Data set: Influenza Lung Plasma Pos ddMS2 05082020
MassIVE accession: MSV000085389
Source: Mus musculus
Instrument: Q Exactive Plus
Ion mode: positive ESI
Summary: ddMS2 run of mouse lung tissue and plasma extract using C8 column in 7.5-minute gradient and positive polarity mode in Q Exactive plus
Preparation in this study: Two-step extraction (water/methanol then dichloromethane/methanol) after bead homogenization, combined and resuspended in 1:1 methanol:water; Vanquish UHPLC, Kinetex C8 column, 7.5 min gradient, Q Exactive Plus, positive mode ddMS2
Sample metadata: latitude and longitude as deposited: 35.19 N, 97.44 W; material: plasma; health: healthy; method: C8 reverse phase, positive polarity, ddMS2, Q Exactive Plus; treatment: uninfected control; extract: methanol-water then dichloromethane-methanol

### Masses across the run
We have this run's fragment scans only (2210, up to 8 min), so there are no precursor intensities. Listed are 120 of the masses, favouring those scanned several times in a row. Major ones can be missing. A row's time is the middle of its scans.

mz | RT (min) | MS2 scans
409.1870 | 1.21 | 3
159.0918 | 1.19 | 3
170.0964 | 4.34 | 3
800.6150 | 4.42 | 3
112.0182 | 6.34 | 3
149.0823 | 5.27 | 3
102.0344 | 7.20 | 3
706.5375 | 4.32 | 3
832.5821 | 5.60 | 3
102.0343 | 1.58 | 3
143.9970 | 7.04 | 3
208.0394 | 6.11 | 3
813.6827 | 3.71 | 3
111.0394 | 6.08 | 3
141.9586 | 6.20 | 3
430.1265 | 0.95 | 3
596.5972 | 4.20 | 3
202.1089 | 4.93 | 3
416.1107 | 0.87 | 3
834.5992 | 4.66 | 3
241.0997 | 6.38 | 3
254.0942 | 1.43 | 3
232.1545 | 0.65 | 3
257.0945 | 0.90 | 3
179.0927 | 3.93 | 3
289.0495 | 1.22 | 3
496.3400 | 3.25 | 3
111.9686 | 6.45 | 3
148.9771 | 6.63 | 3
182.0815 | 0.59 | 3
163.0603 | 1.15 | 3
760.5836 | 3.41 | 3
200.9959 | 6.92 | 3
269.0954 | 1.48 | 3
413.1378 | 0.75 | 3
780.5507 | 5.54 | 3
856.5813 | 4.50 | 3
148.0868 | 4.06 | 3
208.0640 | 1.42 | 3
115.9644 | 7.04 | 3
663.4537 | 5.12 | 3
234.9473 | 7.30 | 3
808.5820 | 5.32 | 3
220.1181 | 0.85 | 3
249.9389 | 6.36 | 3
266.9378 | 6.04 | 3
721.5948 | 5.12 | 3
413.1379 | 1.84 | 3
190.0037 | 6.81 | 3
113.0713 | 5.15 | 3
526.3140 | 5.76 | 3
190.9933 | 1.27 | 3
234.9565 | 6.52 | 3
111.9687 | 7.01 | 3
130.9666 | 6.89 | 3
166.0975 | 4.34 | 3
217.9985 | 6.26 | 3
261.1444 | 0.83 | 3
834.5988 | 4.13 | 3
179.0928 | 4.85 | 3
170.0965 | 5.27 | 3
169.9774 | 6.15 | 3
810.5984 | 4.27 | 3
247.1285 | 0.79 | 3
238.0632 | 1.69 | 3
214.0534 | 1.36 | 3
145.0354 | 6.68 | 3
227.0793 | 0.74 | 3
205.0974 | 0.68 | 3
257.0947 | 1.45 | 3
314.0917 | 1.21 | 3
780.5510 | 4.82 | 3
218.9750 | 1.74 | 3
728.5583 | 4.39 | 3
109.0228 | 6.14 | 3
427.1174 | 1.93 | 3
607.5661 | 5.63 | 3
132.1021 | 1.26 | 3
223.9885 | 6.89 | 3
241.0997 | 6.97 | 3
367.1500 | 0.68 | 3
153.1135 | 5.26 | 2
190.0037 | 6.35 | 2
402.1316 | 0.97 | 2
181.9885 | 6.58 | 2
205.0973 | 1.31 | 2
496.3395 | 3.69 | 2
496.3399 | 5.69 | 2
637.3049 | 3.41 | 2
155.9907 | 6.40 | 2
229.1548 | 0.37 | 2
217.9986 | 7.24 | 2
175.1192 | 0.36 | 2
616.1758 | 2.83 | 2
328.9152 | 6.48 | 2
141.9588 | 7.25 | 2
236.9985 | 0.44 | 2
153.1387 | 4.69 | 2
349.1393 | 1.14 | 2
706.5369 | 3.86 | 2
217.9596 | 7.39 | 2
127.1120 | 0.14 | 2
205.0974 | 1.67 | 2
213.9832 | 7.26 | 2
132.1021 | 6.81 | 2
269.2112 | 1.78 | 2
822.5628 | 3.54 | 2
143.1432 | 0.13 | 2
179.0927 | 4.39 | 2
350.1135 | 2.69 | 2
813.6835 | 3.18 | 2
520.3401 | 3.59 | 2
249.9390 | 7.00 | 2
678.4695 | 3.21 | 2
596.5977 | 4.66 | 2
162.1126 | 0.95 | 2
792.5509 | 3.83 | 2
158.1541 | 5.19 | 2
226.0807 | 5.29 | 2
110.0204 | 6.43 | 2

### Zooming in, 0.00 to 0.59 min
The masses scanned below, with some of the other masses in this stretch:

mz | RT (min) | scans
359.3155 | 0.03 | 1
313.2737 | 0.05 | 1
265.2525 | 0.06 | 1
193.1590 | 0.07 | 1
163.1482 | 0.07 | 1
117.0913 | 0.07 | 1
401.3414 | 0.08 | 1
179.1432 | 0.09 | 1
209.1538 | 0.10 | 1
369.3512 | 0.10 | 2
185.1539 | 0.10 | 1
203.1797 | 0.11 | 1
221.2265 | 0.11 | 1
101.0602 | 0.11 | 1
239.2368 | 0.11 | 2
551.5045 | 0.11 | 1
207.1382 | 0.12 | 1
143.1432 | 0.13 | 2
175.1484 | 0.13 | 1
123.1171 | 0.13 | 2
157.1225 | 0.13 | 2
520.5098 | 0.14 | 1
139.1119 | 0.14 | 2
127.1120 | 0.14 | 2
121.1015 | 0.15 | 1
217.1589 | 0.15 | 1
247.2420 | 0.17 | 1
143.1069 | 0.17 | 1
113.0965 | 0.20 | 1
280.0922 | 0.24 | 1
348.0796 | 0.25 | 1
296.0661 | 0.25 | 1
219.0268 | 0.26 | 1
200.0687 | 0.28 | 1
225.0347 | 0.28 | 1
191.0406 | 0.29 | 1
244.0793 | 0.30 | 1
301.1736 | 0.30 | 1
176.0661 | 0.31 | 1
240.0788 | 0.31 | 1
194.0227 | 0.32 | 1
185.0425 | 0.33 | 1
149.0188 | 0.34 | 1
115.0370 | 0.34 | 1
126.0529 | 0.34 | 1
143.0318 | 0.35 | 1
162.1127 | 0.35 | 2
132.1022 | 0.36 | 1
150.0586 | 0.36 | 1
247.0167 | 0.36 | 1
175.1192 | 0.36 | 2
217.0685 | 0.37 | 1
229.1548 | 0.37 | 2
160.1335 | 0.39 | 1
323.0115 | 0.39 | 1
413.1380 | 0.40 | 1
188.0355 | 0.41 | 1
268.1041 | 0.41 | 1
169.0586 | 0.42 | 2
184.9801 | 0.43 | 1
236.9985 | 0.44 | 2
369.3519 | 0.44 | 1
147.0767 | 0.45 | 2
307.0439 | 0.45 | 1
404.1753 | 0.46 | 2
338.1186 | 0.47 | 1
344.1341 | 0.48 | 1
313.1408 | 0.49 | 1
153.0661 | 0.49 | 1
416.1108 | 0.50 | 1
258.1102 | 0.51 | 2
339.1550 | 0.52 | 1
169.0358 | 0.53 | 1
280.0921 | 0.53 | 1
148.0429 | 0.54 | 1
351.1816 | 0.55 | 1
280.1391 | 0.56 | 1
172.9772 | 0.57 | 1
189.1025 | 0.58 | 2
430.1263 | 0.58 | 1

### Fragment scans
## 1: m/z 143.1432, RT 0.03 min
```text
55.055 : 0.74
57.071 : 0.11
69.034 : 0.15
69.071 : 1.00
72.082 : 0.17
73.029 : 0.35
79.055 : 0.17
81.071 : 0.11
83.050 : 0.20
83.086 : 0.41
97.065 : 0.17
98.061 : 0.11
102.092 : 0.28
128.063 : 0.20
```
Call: Likely formula C9H18O ([M+H]+, ion C9H19O+). Confidence 0.97.
Assigned peaks:
55.055 = C4H7+
57.071 = C4H9+
69.071 = C5H9+
81.071 = C6H9+
83.086 = C6H11+

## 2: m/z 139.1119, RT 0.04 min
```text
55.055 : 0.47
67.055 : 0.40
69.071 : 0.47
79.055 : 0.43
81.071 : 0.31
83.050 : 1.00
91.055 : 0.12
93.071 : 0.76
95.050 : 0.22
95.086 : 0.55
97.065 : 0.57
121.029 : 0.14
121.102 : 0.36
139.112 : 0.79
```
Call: Ion formula C9H15O+; adduct and structure open. Confidence 1.00.
Assigned peaks:
55.055 = C4H7+
67.055 = C5H7+
69.071 = C5H9+
79.055 = C6H7+
81.071 = C6H9+
83.050 = C5H7O+
91.055 = C7H7+
93.071 = C7H9+
95.050 = C6H7O+
95.086 = C7H11+
97.065 = C6H9O+
121.102 = C9H13+
139.112 = C9H15O+ precursor

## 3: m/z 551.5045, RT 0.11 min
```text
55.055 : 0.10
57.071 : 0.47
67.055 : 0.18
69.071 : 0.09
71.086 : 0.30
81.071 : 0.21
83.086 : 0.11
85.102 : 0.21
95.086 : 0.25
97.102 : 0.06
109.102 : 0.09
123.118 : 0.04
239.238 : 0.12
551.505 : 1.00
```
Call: Best ion formula, uncertain: C35H67O4+.
Assigned peaks:
55.055 = C4H7+
57.071 = C4H9+
67.055 = C5H7+
69.071 = C5H9+
71.086 = C5H11+
81.071 = C6H9+
83.086 = C6H11+
85.102 = C6H13+
95.086 = C7H11+
97.102 = C7H13+
109.102 = C8H13+
123.118 = C9H15+
239.238 = C16H31O+
551.505 = C35H67O4+ precursor

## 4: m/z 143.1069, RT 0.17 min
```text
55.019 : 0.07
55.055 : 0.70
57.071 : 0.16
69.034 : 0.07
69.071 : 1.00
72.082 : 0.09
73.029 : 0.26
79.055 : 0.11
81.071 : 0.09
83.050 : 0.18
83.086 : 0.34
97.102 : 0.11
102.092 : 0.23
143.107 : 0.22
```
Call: Likely formula C8H14O2 ([M+H]+, ion C8H15O2+). Confidence 0.74. Class: Lactones.
Assigned peaks:
55.019 = C3H3O+
55.055 = C4H7+
57.071 = C4H9+
69.034 = C4H5O+
69.071 = C5H9+
73.029 = C3H5O2+
79.055 = C6H7+
81.071 = C6H9+
83.050 = C5H7O+
83.086 = C6H11+
97.102 = C7H13+
143.107 = C8H15O2+ precursor
Candidates for C8H14O2 [M+H]+, with the chance of each:
gamma-Octanolactone, CCCCC1CCC(=O)O1 (21%)
CCCC1CCCC(=O)O1 (15%)
5-butan-2-yloxolan-2-one, CCC(C)C1CCC(=O)O1 (3%)
something else (61%)

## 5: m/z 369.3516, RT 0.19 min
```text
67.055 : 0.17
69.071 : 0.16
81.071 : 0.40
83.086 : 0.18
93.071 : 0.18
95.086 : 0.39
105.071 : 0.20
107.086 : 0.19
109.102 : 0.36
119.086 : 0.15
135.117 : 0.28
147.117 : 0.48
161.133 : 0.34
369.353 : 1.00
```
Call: Ion formula C27H45+; adduct and structure open. Confidence 1.00. Class: Steroids and steroid derivatives.
Assigned peaks:
67.055 = C5H7+
69.071 = C5H9+
81.071 = C6H9+
83.086 = C6H11+
93.071 = C7H9+
95.086 = C7H11+
105.071 = C8H9+
107.086 = C8H11+
109.102 = C8H13+
119.086 = C9H11+
135.117 = C10H15+
147.117 = C11H15+
161.133 = C12H17+
369.353 = C27H45+ precursor

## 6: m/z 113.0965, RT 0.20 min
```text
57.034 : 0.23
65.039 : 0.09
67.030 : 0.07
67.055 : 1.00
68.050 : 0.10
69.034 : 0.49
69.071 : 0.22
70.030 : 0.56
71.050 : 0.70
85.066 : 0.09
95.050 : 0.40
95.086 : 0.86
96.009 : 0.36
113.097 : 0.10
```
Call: Likely formula C7H12O ([M+H]+, ion C7H13O+). Confidence 0.87. Class: Organooxygen compounds.
Assigned peaks:
57.034 = C3H5O+
65.039 = C5H5+
67.055 = C5H7+
69.034 = C4H5O+
69.071 = C5H9+
71.050 = C4H7O+
85.066 = C5H9O+
95.086 = C7H11+
113.097 = C7H13O+ precursor
Candidates for C7H12O [M+H]+, with the chance of each:
4-Heptenal, CCC=CCCC=O (26%)
2-methylcyclohexanone, CC1CCCCC1=O (7%)
1-Hepten-3-one, C=CC(=O)CCCC (5%)
1,6-Heptadien-4-ol, C=CCC(O)CC=C (3%)
something else (59%)

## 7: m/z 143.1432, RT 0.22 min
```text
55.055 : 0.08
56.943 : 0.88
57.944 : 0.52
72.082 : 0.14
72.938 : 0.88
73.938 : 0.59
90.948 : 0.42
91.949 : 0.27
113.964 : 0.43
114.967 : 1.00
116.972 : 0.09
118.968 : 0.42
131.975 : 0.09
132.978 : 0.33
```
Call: Likely inorganic or metal-containing ion. Confidence 0.80.

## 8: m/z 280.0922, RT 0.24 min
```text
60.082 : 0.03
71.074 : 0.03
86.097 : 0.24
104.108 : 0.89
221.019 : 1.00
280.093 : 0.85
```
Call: C8H20NO6P, seen as [M+Na]+. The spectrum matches Glycero-3-phosphocholine, C[N+](C)(C)CCOP(=O)([O-])OCC(O)CO (MSI level 2). Class: Lipids and lipid-like molecules / Glycerophospholipids.
Assigned peaks:
60.082 = C3H10N+ protonated trimethylamine
86.097 = C5H12N+
104.108 = C5H14NO+ choline
221.019 = C5H11NaO6P+ (piece *CCOP(=O)([O-])OCC(O)CO)
280.093 = C8H20NNaO6P+ precursor

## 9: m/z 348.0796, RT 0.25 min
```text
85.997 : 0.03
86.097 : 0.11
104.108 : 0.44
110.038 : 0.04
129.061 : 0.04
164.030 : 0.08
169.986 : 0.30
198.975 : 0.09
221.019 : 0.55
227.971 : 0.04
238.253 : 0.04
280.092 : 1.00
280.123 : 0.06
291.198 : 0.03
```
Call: Small ions: 104.108 C5H14NO+, 86.097 C5H12N+. Often a marker: 104.108 (choline); isomers are possible. Formula: undetermined. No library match.

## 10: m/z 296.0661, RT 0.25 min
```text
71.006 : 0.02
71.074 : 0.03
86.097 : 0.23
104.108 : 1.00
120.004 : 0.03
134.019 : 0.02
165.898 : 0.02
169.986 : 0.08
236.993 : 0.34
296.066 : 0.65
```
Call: Appears at about the same time as scan 8, and together they fit one molecule, C8H20NO6P, as [M+Na]+ there and [M+K]+ here. Likely Glycero-3-phosphocholine, C[N+](C)(C)CCOP(=O)([O-])OCC(O)CO (C8H20NO6P, [M+K]+). Confidence 0.78.
Assigned peaks:
86.097 = C5H12N+
104.108 = C5H14NO+ choline
236.993 = C5H11KO6P+ (piece *CCOP(=O)([O-])OCC(O)CO)
296.066 = C8H20KNO6P+ precursor
Candidates for C8H20NO6P [M+K]+, with the chance of each:
Glycero-3-phosphocholine, C[N+](C)(C)CCOP(=O)([O-])OCC(O)CO (78%)
something else (22%)

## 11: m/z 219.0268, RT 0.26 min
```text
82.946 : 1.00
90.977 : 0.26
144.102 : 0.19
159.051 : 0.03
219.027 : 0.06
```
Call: Likely inorganic or metal-containing ion. Confidence 0.65.

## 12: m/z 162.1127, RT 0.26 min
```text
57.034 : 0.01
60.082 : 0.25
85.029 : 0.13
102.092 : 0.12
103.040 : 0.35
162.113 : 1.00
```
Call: Ion formula C7H16NO3+; adduct and structure open. Confidence 1.00.
Assigned peaks:
60.082 = C3H10N+
85.029 = C4H5O2+
102.092 = C5H12NO+
103.040 = C4H7O3+
162.113 = C7H16NO3+ precursor

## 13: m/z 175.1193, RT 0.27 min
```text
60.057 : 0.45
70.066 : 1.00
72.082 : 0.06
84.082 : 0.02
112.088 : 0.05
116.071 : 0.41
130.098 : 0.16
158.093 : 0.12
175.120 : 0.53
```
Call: Arginine, C6H14N4O2, [M+H]+, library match (level 2). SMILES N=C(N)NCCCC(N)C(=O)O. Compound class: Organic acids and derivatives / Carboxylic acids and derivatives.
Assigned peaks:
70.066 = C4H8N+
72.082 = C4H10N+
112.088 = C5H10N3+
116.071 = C5H10NO2+ (piece *CCCC(N)C(=O)O)
130.098 = C5H12N3O+
158.093 = C6H12N3O2+
175.120 = C6H15N4O2+ precursor

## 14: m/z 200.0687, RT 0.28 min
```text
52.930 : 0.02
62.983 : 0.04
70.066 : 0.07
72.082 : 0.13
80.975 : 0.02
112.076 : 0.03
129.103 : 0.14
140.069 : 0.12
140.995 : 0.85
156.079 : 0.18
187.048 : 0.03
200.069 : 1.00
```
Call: Best ion formula, uncertain: C7H15KNO3+. Another ion of the same compound would help confirm this. Confidence 0.75.
Assigned peaks:
70.066 = C4H8N+
72.082 = C4H10N+
140.995 = C4H6KO3+
156.079 = C6H15KNO+
200.069 = C7H15KNO3+ precursor

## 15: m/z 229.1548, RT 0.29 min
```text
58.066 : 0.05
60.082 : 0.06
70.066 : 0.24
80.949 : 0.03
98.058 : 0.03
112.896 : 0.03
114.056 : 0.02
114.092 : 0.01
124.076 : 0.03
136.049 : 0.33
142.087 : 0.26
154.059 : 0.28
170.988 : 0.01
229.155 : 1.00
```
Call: Best ion formula, uncertain: C11H21N2O3+.

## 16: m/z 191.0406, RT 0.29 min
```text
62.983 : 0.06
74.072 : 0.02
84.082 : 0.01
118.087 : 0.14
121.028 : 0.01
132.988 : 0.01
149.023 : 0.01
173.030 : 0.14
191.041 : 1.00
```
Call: Mass differences fit H2O to 173.030. Formula: undetermined. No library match.

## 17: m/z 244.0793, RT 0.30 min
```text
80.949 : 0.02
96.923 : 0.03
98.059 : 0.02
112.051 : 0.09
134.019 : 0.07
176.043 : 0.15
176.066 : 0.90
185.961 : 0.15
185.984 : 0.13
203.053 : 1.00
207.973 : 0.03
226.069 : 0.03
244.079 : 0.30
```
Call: Best ion formula, uncertain: C8H15NNaO6+. This scan alone may not settle the call.

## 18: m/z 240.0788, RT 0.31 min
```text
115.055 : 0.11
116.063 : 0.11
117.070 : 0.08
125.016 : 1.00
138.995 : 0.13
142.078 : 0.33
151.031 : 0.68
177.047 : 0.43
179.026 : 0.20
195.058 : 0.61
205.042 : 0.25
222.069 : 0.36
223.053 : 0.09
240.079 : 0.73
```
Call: Likely Hydroxynorketamine, NC1(c2ccccc2Cl)CCCC(O)C1=O (C12H14ClNO2, [M+H]+). Confidence 0.72. Class: Benzene and substituted derivatives.
Assigned peaks:
115.055 = C9H7+
116.063 = C9H8+•
117.070 = C9H9+
125.016 = C7H6Cl+ chlorobenzyl
138.995 = C7H4ClO+
142.078 = C11H10+•
151.031 = C9H8Cl+
177.047 = C11H10Cl+
179.026 = C10H8ClO+
195.058 = C11H12ClO+
205.042 = C12H10ClO+
222.069 = C12H13ClNO+
223.053 = C12H12ClO2+
240.079 = C12H15ClNO2+ precursor
Candidates for C12H14ClNO2 [M+H]+, with the chance of each:
Hydroxynorketamine, NC1(c2ccccc2Cl)CCCC(O)C1=O (72%)
2-amino-2-(2-chlorophenyl)-5-hydroxycyclohexan-1-one, NC1(c2ccccc2Cl)CCC(O)CC1=O (5%)
something else (23%)

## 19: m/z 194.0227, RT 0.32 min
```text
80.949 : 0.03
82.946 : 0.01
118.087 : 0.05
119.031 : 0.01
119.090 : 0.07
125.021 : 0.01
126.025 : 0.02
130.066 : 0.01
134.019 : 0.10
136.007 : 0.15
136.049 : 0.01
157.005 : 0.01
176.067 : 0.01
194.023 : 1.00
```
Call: Formula: undetermined. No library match.

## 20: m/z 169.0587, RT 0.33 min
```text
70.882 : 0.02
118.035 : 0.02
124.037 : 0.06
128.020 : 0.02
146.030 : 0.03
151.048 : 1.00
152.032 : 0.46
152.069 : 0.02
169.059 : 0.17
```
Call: Glutamine, NC(=O)CCC(N)C(=O)O; C5H10N2O3, [M+Na]+. No standard was run. Confidence 0.93. Class: Carboxylic acids and derivatives.
Assigned peaks:
124.037 = C4H7NNaO2+
151.048 = C5H8N2NaO2+
152.032 = C5H7NNaO3+
169.059 = C5H10N2NaO3+ precursor
Candidates for C5H10N2O3 [M+Na]+, with the chance of each:
Glutamine, NC(=O)CCC(N)C(=O)O (93%)
something else (7%)

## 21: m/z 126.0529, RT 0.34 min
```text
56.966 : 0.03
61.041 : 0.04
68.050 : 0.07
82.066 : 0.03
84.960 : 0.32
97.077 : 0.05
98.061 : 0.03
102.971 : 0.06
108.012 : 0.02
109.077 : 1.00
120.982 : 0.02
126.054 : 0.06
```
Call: Best ion formula, uncertain: C6H8NO2+. Much of the strong signal is not assigned to this ion.

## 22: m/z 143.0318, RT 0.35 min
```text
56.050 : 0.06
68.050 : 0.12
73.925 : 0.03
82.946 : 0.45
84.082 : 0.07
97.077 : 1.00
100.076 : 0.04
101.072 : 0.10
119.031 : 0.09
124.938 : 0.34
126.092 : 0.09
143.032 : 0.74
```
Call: Formula: undetermined. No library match.

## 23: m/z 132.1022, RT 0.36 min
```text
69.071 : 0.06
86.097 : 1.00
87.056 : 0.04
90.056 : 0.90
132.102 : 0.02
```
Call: Tentatively Leucine, CC(C)CC(N)C(=O)O or a related isomer (C6H13NO2, [M+H]+). Confidence 0.55. Class: Carboxylic acids and derivatives.
Assigned peaks:
69.071 = C5H9+
86.097 = C5H12N+
90.056 = C3H8NO2+
132.102 = C6H14NO2+ precursor

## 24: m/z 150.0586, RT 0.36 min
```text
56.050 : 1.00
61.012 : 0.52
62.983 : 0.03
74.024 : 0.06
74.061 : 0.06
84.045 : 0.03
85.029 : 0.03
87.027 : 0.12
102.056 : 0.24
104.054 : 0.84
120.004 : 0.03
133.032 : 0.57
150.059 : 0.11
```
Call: C5H11NO2S, seen as [M+H]+. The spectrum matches Methionine, CSCCC(N)C(=O)O (MSI level 2). Belongs to Organic acids and derivatives > Carboxylic acids and derivatives.
Assigned peaks:
56.050 = C3H6N+
61.012 = C2H5S+
74.024 = C2H4NO2+
74.061 = C3H8NO+
84.045 = C4H6NO+
85.029 = C4H5O2+
87.027 = C4H7S+
102.056 = C4H8NO2+
104.054 = C4H10NS+
133.032 = C5H9O2S+
150.059 = C5H12NO2S+ precursor

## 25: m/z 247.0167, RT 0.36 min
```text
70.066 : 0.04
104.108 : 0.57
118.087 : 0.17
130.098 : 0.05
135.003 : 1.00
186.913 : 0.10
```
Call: Formula: undetermined. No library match.

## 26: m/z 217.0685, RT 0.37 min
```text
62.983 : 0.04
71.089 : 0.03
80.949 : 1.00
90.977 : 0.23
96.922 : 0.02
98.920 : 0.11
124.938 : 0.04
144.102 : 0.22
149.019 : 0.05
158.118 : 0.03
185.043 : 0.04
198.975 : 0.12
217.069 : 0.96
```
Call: Likely inorganic or metal-containing ion. Confidence 0.80.

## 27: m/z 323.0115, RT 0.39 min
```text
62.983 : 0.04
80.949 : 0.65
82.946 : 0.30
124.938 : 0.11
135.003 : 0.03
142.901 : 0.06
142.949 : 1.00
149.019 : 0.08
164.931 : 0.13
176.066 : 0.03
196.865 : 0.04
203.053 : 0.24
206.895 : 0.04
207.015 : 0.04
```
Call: Likely inorganic or metal-containing ion. Confidence 0.80.

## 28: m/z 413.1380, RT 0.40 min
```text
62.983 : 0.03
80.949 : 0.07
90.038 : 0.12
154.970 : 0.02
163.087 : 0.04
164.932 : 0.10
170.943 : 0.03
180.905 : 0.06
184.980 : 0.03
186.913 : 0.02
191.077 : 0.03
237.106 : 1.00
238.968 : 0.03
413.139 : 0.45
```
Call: Best ion formula, uncertain: C18H25N2O7S+. This scan alone may not settle the call. Confidence 0.76.
Assigned peaks:
90.038 = C3H8NS+
237.106 = C12H17N2OS+
413.139 = C18H25N2O7S+ precursor
Candidates for C18H24N2O7S [M+H]+, with the chance of each:
Cc1ccc(OC2OC(C(=O)O)C(O)C(O)C2O)c(C)c1NC1=NCCCS1 (17%)
Cc1cc(OC2OC(C(=O)O)C(O)C(O)C2O)cc(C)c1NC1=NCCCS1 (10%)
something else (73%)

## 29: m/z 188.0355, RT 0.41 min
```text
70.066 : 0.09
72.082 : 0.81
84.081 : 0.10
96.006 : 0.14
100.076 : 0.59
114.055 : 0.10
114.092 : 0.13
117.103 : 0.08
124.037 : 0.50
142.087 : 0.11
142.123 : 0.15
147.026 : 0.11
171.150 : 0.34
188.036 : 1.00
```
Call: Likely Methionine sulfoxide, C[S+]([O-])CCC(N)C(=O)O (C5H11NO3S, [M+Na]+). Confidence 0.82.
Assigned peaks:
70.066 = C4H8N+
72.082 = C4H10N+
84.081 = C5H10N+
96.006 = C2H3NNaO2+
100.076 = C5H10NO+
114.055 = C5H8NO2+
124.037 = C4H7NNaO2+
188.036 = C5H11NNaO3S+ precursor
Candidates for C5H11NO3S [M+Na]+, with the chance of each:
Methionine sulfoxide, C[S+]([O-])CCC(N)C(=O)O (82%)
something else (18%)

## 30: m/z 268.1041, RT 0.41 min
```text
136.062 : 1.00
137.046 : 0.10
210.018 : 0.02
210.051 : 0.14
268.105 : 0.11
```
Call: Likely Adenosine, Nc1ncnc2c1ncn2C1OC(CO)C(O)C1O (C10H13N5O4, [M+H]+). Confidence 0.82. Class: Purine nucleosides.
Assigned peaks:
136.062 = C5H6N5+ protonated adenine
137.046 = C5H5N4O+
268.105 = C10H14N5O4+ precursor
Candidates for C10H13N5O4 [M+H]+, with the chance of each:
Adenosine, Nc1ncnc2c1ncn2C1OC(CO)C(O)C1O (82%)
something else (18%)

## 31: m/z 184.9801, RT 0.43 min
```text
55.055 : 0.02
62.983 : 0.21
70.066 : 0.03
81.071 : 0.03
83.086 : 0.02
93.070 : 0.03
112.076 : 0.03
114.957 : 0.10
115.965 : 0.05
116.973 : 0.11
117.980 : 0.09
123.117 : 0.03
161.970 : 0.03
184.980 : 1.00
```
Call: Likely inorganic or metal-containing ion. Confidence 0.80.

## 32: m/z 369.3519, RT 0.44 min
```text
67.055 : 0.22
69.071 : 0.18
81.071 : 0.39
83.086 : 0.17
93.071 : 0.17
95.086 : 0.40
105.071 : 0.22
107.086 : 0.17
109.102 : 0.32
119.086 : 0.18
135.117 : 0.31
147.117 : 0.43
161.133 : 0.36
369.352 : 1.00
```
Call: Ion formula C27H45+; adduct and structure open. Confidence 1.00. Class: Steroids and steroid derivatives.
Assigned peaks:
67.055 = C5H7+
69.071 = C5H9+
81.071 = C6H9+
83.086 = C6H11+
93.071 = C7H9+
95.086 = C7H11+
105.071 = C8H9+
107.086 = C8H11+
109.102 = C8H13+
119.086 = C9H11+
135.117 = C10H15+
147.117 = C11H15+
161.133 = C12H17+
369.352 = C27H45+ precursor

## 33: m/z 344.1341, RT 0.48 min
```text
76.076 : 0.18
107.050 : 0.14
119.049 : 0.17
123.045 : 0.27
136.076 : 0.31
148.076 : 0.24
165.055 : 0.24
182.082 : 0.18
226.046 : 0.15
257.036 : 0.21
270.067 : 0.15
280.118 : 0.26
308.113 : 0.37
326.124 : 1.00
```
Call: Tentatively N-Fructosyl tyrosine, O=C(O)C(Cc1ccc(O)cc1)NCC1(O)OC(CO)C(O)C1O or a related isomer (C15H21NO8, [M+H]+). Confidence 0.60. Class: Carboxylic acids and derivatives.
Assigned peaks:
76.076 = C3H10NO+
107.050 = C7H7O+
119.049 = C8H7O+
123.045 = C7H7O2+
136.076 = C8H10NO+
148.076 = C9H10NO+
165.055 = C9H9O3+
182.082 = C9H12NO3+
280.118 = C14H18NO5+
308.113 = C15H18NO6+
326.124 = C15H20NO7+
Candidates for C15H21NO8 [M+H]+, with the chance of each:
N-Fructosyl tyrosine, O=C(O)C(Cc1ccc(O)cc1)NCC1(O)OC(CO)C(O)C1O (16%)
N-(1-deoxy-fructopyranos-1-yl)-tyrosine betaine, O=C(O)C(Cc1ccc(O)cc1)NCC1(O)OCC(O)C(O)C1O (14%)
O=CC(NC(Cc1ccc(O)cc1)C(=O)O)C(O)C(O)C(O)CO (in silico) (7%)
O=C(O)C(Cc1ccc(O)cc1)NCC(=O)C(O)C(O)C(O)CO (6%)
something else (57%)

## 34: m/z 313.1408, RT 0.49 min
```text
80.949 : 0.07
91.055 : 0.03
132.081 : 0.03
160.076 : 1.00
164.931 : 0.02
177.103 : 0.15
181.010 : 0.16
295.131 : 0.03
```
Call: Formula: undetermined. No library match.

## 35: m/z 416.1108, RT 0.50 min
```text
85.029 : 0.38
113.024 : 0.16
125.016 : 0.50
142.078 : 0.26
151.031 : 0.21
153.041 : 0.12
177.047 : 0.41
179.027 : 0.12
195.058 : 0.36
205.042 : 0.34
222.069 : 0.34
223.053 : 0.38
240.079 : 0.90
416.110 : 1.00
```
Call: Mass differences fit C6H8O6 to 240.079. Small ions: 113.024 C5H5O3+, 85.029 C4H5O2+. Formula: undetermined. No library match.

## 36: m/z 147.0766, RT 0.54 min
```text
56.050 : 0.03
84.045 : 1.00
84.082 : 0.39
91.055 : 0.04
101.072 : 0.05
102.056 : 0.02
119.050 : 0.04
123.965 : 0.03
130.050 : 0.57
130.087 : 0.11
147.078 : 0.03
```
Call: This mass peaks at the same time as that of scan 20, and together they fit one molecule, C5H10N2O3, as [M+Na]+ there and [M+H]+ here. Putatively Glutamine (C5H10N2O3, [M+H]+): N=C(O)CCC(N)C(=O)O.
Assigned peaks:
56.050 = C3H6N+
84.045 = C4H6NO+
101.072 = C4H9N2O+
102.056 = C4H8NO2+
130.050 = C5H8NO3+
147.078 = C5H11N2O3+ precursor

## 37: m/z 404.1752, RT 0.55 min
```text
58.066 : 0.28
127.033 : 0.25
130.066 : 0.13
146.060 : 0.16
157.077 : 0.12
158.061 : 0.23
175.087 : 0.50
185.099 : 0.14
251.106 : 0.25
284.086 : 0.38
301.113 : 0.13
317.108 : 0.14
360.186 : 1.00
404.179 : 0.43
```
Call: Small ions: 157.077 C10H9N2+, 130.066 C9H8N+, 58.066 C3H8N+. Ranked ion formulas (unconfirmed): C19H26N5O3S+, score 0.16. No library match.

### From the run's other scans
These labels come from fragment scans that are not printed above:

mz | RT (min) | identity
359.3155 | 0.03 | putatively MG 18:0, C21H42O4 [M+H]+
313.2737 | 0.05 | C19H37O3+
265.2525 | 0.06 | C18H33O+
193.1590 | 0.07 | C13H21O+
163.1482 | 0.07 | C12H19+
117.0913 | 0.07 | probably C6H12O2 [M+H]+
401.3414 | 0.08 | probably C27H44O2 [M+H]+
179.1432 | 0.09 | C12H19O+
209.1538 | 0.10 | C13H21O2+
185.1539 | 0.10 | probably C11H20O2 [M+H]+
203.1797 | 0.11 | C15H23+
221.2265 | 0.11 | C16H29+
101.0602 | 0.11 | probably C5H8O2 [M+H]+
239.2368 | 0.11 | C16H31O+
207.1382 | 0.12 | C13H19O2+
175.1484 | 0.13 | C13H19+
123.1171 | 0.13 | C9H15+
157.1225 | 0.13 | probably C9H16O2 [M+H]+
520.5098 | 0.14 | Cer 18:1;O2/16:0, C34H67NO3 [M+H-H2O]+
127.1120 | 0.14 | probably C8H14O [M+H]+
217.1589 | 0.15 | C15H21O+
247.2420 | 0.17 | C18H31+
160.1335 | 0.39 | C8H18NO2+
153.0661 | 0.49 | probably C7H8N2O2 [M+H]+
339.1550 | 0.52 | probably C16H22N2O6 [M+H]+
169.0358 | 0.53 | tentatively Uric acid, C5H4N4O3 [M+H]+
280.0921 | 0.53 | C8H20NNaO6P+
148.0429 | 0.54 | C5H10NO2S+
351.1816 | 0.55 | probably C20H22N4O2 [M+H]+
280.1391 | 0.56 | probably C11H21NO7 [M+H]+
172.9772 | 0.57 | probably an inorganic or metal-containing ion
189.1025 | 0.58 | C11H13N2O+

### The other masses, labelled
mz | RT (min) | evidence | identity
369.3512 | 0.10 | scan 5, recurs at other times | C27H45+ (perhaps background, or a peak's tail)
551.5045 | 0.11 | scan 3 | tentatively C35H67O4+
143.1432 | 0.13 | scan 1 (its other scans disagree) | probably C9H18O [M+H]+
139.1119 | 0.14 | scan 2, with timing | probably [M+H-H2O]+ of the molecule that gives 157.1225 (C9H16O2)
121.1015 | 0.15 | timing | probably [M+H-2H2O]+ of the molecule that gives 157.1225 (C9H16O2)
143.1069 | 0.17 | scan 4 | probably C8H14O2 [M+H]+
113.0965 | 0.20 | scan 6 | probably C7H12O [M+H]+
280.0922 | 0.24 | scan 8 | putatively Glycero-3-phosphocholine, C8H20NO6P [M+Na]+
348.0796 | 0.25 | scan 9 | unknown
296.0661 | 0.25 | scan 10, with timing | probably [M+K]+ of the molecule that gives 280.0922 (putatively Glycero-3-phosphocholine)
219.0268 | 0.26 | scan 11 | probably an inorganic or metal-containing ion
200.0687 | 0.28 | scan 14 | tentatively C7H15KNO3+
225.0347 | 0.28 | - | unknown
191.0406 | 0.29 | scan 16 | unknown
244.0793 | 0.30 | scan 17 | tentatively C8H15NNaO6+
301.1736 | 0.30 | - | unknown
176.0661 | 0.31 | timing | probably [M+2Na-H]+ of the molecule that gives 132.1022 (tentatively Leucine or an isomer)
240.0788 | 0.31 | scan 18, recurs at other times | likely Hydroxynorketamine, C12H14ClNO2 [M+H]+ (perhaps background, or a peak's tail)
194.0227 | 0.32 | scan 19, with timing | probably [M+2Na-H]+ of the molecule that gives 150.0586 (putatively Methionine)
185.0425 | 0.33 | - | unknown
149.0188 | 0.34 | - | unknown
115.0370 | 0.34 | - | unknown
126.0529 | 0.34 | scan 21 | tentatively C6H8NO2+ (the spectrum may be mixed)
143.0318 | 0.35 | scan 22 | unknown
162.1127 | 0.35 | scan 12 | C7H16NO3+
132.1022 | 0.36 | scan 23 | tentatively Leucine or an isomer, C6H13NO2 [M+H]+
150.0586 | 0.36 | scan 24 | putatively Methionine, C5H11NO2S [M+H]+
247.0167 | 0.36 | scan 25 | unknown
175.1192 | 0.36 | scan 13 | putatively Arginine, C6H14N4O2 [M+H]+
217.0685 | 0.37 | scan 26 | probably an inorganic or metal-containing ion
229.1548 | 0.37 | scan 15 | tentatively C11H21N2O3+
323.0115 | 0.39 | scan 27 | probably an inorganic or metal-containing ion
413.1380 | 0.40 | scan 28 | tentatively C18H25N2O7S+
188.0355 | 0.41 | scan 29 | likely Methionine sulfoxide, C5H11NO3S [M+Na]+
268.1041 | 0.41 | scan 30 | likely Adenosine, C10H13N5O4 [M+H]+
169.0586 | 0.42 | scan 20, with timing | probably [M+Na]+ of the molecule that gives 147.0767 (putatively Glutamine)
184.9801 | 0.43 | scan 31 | probably an inorganic or metal-containing ion
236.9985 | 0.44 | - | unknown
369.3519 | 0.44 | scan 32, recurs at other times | C27H45+ (perhaps background, or a peak's tail)
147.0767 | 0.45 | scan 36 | putatively Glutamine, C5H10N2O3 [M+H]+
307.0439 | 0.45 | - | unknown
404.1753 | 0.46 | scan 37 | unknown
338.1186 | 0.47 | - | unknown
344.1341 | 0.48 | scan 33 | tentatively N-Fructosyl tyrosine or an isomer, C15H21NO8 [M+H]+
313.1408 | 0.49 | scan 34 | unknown
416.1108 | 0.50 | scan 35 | unknown
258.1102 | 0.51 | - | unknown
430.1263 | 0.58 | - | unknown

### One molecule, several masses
- At 0.13 min, 3 masses probably come from one molecule, C9H16O2: 157.1225 [M+H]+, 139.1119 [M+H-H2O]+ and 121.1015 [M+H-2H2O]+.
- At 0.24 min, 2 masses probably come from one molecule, putatively Glycero-3-phosphocholine (C8H20NO6P): 280.0922 [M+Na]+ and 296.0661 [M+K]+.
- At 0.36 min, 2 masses probably come from one molecule, tentatively Leucine or an isomer (C6H13NO2): 132.1022 [M+H]+ and 176.0661 [M+2Na-H]+.
- At 0.36 min, 2 masses probably come from one molecule, putatively Methionine (C5H11NO2S): 150.0586 [M+H]+ and 194.0227 [M+2Na-H]+.
- At 0.45 min, 2 masses probably come from one molecule, putatively Glutamine (C5H10N2O3): 147.0767 [M+H]+ and 169.0586 [M+Na]+.